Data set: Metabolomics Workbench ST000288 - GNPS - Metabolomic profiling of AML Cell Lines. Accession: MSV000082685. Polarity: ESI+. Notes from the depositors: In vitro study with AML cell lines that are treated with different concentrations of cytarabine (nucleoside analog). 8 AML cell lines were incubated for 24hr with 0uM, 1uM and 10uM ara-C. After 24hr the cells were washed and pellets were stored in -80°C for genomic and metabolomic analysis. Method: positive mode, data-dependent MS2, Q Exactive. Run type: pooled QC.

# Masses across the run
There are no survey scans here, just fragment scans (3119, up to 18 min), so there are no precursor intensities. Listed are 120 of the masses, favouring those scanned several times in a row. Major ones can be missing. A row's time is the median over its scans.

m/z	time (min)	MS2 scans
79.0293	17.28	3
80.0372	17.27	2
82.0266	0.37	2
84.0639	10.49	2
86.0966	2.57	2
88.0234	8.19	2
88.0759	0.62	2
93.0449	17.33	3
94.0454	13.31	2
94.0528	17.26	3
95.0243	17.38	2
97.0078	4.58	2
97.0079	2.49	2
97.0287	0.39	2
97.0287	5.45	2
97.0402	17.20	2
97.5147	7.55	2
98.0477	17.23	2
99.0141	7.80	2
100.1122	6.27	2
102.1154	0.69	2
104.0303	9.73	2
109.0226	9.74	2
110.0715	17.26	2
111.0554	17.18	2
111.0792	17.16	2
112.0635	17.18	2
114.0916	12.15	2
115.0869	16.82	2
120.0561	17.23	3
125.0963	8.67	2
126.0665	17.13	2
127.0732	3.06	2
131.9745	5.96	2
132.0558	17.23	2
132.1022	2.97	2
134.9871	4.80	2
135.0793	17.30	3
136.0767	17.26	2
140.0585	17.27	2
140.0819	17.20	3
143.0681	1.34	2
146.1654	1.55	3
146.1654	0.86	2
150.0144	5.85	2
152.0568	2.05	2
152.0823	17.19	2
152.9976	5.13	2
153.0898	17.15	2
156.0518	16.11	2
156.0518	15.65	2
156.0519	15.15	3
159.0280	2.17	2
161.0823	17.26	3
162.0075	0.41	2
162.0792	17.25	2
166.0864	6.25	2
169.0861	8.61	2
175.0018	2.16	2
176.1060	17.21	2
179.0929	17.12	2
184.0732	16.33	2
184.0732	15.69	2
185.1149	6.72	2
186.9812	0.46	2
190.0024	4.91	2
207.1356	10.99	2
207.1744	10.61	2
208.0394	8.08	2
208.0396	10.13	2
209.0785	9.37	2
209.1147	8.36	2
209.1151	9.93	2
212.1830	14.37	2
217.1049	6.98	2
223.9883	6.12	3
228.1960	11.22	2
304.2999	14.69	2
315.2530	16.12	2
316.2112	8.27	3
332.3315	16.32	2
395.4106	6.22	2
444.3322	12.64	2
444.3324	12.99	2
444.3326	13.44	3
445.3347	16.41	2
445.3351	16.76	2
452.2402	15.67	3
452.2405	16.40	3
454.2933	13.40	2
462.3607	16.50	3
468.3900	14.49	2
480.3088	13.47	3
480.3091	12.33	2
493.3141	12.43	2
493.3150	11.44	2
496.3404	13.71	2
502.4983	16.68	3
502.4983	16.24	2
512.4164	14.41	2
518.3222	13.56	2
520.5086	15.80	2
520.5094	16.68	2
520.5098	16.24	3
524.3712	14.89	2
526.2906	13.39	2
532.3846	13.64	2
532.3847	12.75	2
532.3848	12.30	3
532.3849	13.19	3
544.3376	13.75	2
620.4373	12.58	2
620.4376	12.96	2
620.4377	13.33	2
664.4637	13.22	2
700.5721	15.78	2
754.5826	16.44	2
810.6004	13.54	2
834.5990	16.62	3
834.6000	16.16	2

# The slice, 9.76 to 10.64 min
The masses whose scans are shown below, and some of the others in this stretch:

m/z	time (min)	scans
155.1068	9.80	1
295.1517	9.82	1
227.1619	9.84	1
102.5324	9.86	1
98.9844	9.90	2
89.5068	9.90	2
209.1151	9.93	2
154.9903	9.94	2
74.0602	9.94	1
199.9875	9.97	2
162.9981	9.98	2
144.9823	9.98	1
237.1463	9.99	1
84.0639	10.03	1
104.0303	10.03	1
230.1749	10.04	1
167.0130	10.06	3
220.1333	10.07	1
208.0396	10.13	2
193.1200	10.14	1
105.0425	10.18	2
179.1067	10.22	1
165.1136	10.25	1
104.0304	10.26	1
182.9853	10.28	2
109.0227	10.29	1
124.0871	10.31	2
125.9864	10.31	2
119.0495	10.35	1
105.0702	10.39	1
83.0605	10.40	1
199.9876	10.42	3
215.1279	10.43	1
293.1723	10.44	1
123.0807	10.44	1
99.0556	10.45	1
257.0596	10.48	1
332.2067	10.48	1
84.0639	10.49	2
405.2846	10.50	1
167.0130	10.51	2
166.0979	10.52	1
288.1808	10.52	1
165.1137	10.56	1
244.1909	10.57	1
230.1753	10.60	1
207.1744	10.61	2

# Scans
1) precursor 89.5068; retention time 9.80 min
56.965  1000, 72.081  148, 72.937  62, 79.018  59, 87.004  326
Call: Formula: undetermined. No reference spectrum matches.

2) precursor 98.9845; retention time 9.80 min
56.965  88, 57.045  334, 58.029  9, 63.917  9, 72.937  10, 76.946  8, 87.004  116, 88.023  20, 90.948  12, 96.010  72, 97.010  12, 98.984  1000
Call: Ion formula probably C2H4KO2+. The call may need more than this one scan.

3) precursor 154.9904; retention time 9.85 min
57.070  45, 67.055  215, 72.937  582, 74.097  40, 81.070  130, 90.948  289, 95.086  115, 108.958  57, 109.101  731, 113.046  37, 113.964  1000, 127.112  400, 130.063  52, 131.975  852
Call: Likely inorganic or metal-containing ion. (p = 0.80)

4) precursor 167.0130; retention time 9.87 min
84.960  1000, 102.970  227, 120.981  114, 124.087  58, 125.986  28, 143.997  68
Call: Likely inorganic or metal-containing ion. (p = 0.80)

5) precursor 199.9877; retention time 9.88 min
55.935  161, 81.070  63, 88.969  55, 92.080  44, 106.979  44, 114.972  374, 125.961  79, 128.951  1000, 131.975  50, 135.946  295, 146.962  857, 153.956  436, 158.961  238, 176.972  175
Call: Likely inorganic or metal-containing ion. (p = 0.80)

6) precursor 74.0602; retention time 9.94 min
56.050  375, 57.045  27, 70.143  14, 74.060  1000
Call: C3H8NO+; most likely C3H7NO as [M+H]+. No structure assigned. (p = 0.94).
Peaks:
74.060 = C3H8NO+ (precursor)
56.050 = C3H6N+ (H2O lost)
Ranked candidates for C3H7NO [M+H]+:
Aminoacetone, CC(=O)CN 0.24
Acetone oxime, CC(C)=NO 0.06
N-Methylacetamide, CNC(C)=O 0.03
3-Aminopropanal, NCCC=O 0.03
other 0.64

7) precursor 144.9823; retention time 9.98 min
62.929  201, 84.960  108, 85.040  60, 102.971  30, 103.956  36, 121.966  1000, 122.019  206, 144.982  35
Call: Likely inorganic or metal-containing ion. (p = 0.80)

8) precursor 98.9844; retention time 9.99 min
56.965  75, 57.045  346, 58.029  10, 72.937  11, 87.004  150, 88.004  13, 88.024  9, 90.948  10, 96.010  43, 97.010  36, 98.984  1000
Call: Ion formula probably C2H4KO2+. The call may need more than this one scan.

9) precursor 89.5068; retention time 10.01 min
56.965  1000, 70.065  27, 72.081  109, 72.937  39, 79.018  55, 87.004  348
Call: Formula: undetermined. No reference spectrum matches.

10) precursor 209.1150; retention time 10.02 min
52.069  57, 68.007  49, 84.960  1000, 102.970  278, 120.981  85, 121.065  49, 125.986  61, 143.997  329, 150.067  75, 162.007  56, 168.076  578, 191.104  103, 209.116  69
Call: Losses from the precursor: H2O to 191.104. Formula: undetermined. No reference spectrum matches.

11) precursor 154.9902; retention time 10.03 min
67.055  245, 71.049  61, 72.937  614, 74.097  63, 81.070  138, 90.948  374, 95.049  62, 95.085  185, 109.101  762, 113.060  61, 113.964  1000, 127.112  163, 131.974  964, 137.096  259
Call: Likely iron adduct ion: FeC4H7N2O+. (p = 0.95)

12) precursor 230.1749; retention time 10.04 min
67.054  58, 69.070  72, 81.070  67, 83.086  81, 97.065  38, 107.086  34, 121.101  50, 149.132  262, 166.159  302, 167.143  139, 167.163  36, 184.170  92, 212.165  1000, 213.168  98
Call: C12H24NO3+; most likely C12H23NO3 as [M+H]+. No structure assigned. (p = 0.97).
Peaks:
212.165 = C12H22NO2+ (H2O lost)
184.170 = C11H22NO+ (CH2O2 lost)
167.143 = C11H19O+ (CH5NO2 lost)
166.159 = C11H20N+ (CH2O2 + H2O lost)
149.132 = C11H17+
121.101 = C9H13+
83.086 = C6H11+ (C6H13NO3 lost)
81.070 = C6H9+ (C6H15NO3 lost)
69.070 = C5H9+ (C7H15NO3 lost)
67.054 = C5H7+ (C7H17NO3 lost)
Ranked candidates for C12H23NO3 [M+H]+:
12-amino-12-oxododecanoic acid, NC(=O)CCCCCCCCCCC(=O)O (in silico) 0.21
other 0.79

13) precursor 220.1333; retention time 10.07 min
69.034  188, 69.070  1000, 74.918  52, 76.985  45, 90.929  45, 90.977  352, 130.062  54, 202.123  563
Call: C13H18NO2+; most likely C13H17NO2 as [M+H]+. No structure assigned. (p = 0.71).
Peaks:
202.123 = C13H16NO+ (H2O lost)
69.070 = C5H9+ (C8H9NO2 lost)
69.034 = C4H5O+ (C9H13NO lost)

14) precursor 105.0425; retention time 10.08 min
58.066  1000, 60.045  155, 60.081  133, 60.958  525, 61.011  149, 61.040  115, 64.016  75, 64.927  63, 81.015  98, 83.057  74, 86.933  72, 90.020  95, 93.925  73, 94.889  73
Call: Formula: undetermined. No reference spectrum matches.

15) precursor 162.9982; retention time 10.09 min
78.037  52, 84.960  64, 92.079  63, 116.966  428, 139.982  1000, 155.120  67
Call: Likely inorganic or metal-containing ion. (p = 0.80)

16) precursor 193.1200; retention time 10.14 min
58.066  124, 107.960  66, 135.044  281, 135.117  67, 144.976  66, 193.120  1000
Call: Ion formula probably C10H18NaO2+.

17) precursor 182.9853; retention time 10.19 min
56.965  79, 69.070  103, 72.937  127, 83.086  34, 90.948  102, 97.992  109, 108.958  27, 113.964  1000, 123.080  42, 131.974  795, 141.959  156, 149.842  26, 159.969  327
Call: Likely inorganic or metal-containing ion. (p = 0.80)

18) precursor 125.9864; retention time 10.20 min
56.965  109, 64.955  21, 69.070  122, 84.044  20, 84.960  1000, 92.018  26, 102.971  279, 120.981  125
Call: Likely calcium adduct ion: CaC3H4NO2+. (p = 0.65)

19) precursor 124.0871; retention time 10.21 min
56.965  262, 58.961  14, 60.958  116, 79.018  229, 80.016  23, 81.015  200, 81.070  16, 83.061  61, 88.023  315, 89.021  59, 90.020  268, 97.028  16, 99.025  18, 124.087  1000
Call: The ion is C6H10N3+. May be an in-source fragment. Much of the strong signal is not assigned to this ion.

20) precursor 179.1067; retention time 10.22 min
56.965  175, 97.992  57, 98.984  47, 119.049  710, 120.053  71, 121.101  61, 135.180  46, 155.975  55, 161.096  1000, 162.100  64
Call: C11H15O2+; most likely C11H14O2 as [M+H]+. No structure assigned. (p = 0.90).
Peaks:
161.096 = C11H13O+ (H2O lost)
121.101 = C9H13+ (C2H2O2 lost)
119.049 = C8H7O+ (C3H8O lost)

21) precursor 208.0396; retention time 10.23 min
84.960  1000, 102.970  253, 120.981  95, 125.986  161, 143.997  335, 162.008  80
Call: Likely calcium adduct ion: CaC7H10N3O2+. (p = 0.80)

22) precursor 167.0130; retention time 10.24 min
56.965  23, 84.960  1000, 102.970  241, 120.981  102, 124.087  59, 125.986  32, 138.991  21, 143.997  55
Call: Likely inorganic or metal-containing ion. (p = 0.80)

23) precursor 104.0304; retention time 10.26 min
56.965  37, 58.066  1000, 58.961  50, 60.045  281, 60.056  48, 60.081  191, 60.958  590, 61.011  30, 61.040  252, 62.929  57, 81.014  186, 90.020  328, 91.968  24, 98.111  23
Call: Formula: undetermined. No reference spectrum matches.

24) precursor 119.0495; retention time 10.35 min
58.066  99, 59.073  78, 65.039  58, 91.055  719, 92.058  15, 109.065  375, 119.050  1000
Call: The ion is C8H7O+. (p = 1.00).
Peaks:
119.050 = C8H7O+ (precursor)
91.055 = C7H7+ (CO lost)
65.039 = C5H5+ (C3H2O lost)

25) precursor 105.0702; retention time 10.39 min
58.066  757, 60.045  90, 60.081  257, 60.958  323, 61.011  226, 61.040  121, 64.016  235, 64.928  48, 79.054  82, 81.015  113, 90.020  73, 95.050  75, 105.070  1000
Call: Ion formula probably C8H9+. This ion alone may not settle the call.

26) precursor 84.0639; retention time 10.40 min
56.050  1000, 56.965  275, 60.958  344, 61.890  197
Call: C4H7N2+; most likely C4H6N2 as [M+H]+. No structure assigned. What was isolated is the M+1 isotope of that ion. (p = 0.86)

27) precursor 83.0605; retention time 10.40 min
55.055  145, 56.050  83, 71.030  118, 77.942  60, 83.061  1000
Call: C4H7N2+; most likely C4H6N2 as [M+H]+. No structure assigned.

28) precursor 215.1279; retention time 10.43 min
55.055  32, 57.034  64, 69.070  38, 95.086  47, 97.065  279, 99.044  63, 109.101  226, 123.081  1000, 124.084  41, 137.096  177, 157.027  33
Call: C11H19O4+; most likely C11H18O4 as [M+H]+. No structure assigned. (p = 0.90).
Peaks:
137.096 = C9H13O+ (C2H6O3 lost)
123.081 = C8H11O+ (C3H8O3 lost)
109.101 = C8H13+ (C3H6O4 lost)
99.044 = C5H7O2+ (C6H12O2 lost)
97.065 = C6H9O+ (C5H10O3 lost)
95.086 = C7H11+ (C4H8O4 lost)
57.034 = C3H5O+ (C8H14O3 lost)

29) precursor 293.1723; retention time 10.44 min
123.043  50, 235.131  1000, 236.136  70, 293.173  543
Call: The ion is C15H26NaO4+. (p = 0.95).
Peaks:
293.173 = C15H26NaO4+ (precursor)
235.131 = C12H20NaO3+ (C3H6O lost)
123.043 = C5H8NaO2+ (C10H18O2 lost)

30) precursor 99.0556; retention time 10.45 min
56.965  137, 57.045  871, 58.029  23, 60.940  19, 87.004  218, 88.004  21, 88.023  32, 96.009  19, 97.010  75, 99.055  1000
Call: C4H7N2O+; most likely C4H6N2O as [M+H]+. No structure assigned. This scan alone may not settle the call. (p = 0.88).
Peaks:
99.055 = C4H7N2O+ (precursor)
57.045 = C2H5N2+ (C2H2O lost)
Ranked candidates for C4H6N2O [M+H]+:
3,5-dimethyl-1,2,4-oxadiazole, Cc1noc(C)n1 0.10
other 0.90

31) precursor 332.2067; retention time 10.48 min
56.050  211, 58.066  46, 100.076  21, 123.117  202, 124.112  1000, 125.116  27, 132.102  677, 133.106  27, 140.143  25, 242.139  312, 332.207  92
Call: Level 4: C16H30NO6+.
Peaks:
332.207 = C16H30NO6+ (precursor)
242.139 = C12H20NO4+ (C4H10O2 lost)
132.102 = C6H14NO2+
124.112 = C8H14N+
123.117 = C9H15+
58.066 = C3H8N+
56.050 = C3H6N+

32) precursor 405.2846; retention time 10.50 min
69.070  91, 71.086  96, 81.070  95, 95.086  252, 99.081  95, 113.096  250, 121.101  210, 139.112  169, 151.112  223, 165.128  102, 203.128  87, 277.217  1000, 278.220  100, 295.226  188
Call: C21H41O7+; most likely C21H40O7 as [M+H]+. No structure assigned. (p = 0.96).
Peaks:
277.217 = C18H29O2+
203.128 = C10H19O4+
165.128 = C11H17O+
151.112 = C10H15O+
139.112 = C9H15O+
121.101 = C9H13+
113.096 = C7H13O+
99.081 = C6H11O+
95.086 = C7H11+
81.070 = C6H9+
71.086 = C5H11+
69.070 = C5H9+

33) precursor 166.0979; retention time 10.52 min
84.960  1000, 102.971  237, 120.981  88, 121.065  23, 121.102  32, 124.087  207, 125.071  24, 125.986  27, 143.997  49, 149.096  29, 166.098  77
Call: Ion formula probably C8H12N3O+. The call may need more than this one scan. Much of the strong signal is not assigned to this ion.

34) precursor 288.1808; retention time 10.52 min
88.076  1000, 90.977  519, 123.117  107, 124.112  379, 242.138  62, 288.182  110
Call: Ion formula probably C14H26NO5+. This ion alone may not settle the call. (p = 0.80).
Peaks:
288.182 = C14H26NO5+ (precursor)
123.117 = C9H15+ (C5H11NO5 lost)

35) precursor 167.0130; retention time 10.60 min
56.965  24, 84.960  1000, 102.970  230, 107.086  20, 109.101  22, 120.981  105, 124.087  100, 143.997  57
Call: Likely inorganic or metal-containing ion. (p = 0.80)

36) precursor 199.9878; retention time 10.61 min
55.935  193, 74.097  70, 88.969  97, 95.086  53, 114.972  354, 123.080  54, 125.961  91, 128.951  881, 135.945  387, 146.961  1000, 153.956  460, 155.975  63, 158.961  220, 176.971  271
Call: Likely inorganic or metal-containing ion. (p = 0.80)

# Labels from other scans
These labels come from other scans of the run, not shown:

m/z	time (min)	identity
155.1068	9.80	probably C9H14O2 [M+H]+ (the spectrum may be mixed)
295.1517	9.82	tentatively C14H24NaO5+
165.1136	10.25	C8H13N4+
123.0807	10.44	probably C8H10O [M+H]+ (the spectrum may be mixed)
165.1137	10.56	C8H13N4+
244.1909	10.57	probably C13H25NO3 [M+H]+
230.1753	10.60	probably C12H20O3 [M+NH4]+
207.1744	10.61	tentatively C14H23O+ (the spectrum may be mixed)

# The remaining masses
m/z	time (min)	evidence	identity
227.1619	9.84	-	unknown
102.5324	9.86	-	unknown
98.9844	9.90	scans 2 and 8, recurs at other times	tentatively C2H4KO2+ (perhaps background, or a peak's tail)
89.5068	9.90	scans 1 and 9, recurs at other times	unknown (perhaps background, or a peak's tail)
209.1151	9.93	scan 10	unknown
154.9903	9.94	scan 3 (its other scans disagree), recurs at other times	probably an inorganic or metal-containing ion (perhaps background, or a peak's tail)
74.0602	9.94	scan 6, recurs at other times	probably C3H7NO [M+H]+ (perhaps background, or a peak's tail)
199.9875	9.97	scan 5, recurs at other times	probably an inorganic or metal-containing ion (perhaps background, or a peak's tail)
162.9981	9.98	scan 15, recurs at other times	probably an inorganic or metal-containing ion (perhaps background, or a peak's tail)
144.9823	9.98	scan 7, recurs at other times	probably an inorganic or metal-containing ion (perhaps background, or a peak's tail)
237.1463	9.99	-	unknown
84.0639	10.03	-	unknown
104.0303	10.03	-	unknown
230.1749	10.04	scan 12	probably C12H23NO3 [M+H]+
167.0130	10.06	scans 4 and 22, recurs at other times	probably an inorganic or metal-containing ion (perhaps background, or a peak's tail)
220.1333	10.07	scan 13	probably C13H17NO2 [M+H]+
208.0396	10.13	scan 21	probably a calcium adduct ion
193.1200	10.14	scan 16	tentatively C10H18NaO2+
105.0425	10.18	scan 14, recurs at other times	unknown (perhaps background, or a peak's tail)
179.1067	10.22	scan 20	probably C11H14O2 [M+H]+
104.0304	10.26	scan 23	unknown
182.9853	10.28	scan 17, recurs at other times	probably an inorganic or metal-containing ion (perhaps background, or a peak's tail)
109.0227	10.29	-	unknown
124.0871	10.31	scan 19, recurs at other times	probably C6H10N3+ (the spectrum may be mixed) (perhaps background, or a peak's tail)
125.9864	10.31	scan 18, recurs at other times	probably a calcium adduct ion (perhaps background, or a peak's tail)
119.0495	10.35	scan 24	C8H7O+
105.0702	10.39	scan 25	tentatively C8H9+
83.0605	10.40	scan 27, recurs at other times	probably C4H6N2 [M+H]+ (perhaps background, or a peak's tail)
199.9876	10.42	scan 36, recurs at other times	probably an inorganic or metal-containing ion (perhaps background, or a peak's tail)
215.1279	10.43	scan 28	probably C11H18O4 [M+H]+
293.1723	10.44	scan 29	C15H26NaO4+
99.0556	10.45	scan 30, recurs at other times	probably C4H6N2O [M+H]+ (perhaps background, or a peak's tail)
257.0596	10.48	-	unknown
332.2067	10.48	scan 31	C16H30NO6+
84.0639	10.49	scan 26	perhaps an isotope peak of C4H7N2+
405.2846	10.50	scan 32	probably C21H40O7 [M+H]+
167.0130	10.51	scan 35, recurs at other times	probably an inorganic or metal-containing ion (perhaps background, or a peak's tail)
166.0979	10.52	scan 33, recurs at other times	tentatively C8H12N3O+ (the spectrum may be mixed) (perhaps background, or a peak's tail)
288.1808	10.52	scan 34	tentatively C14H26NO5+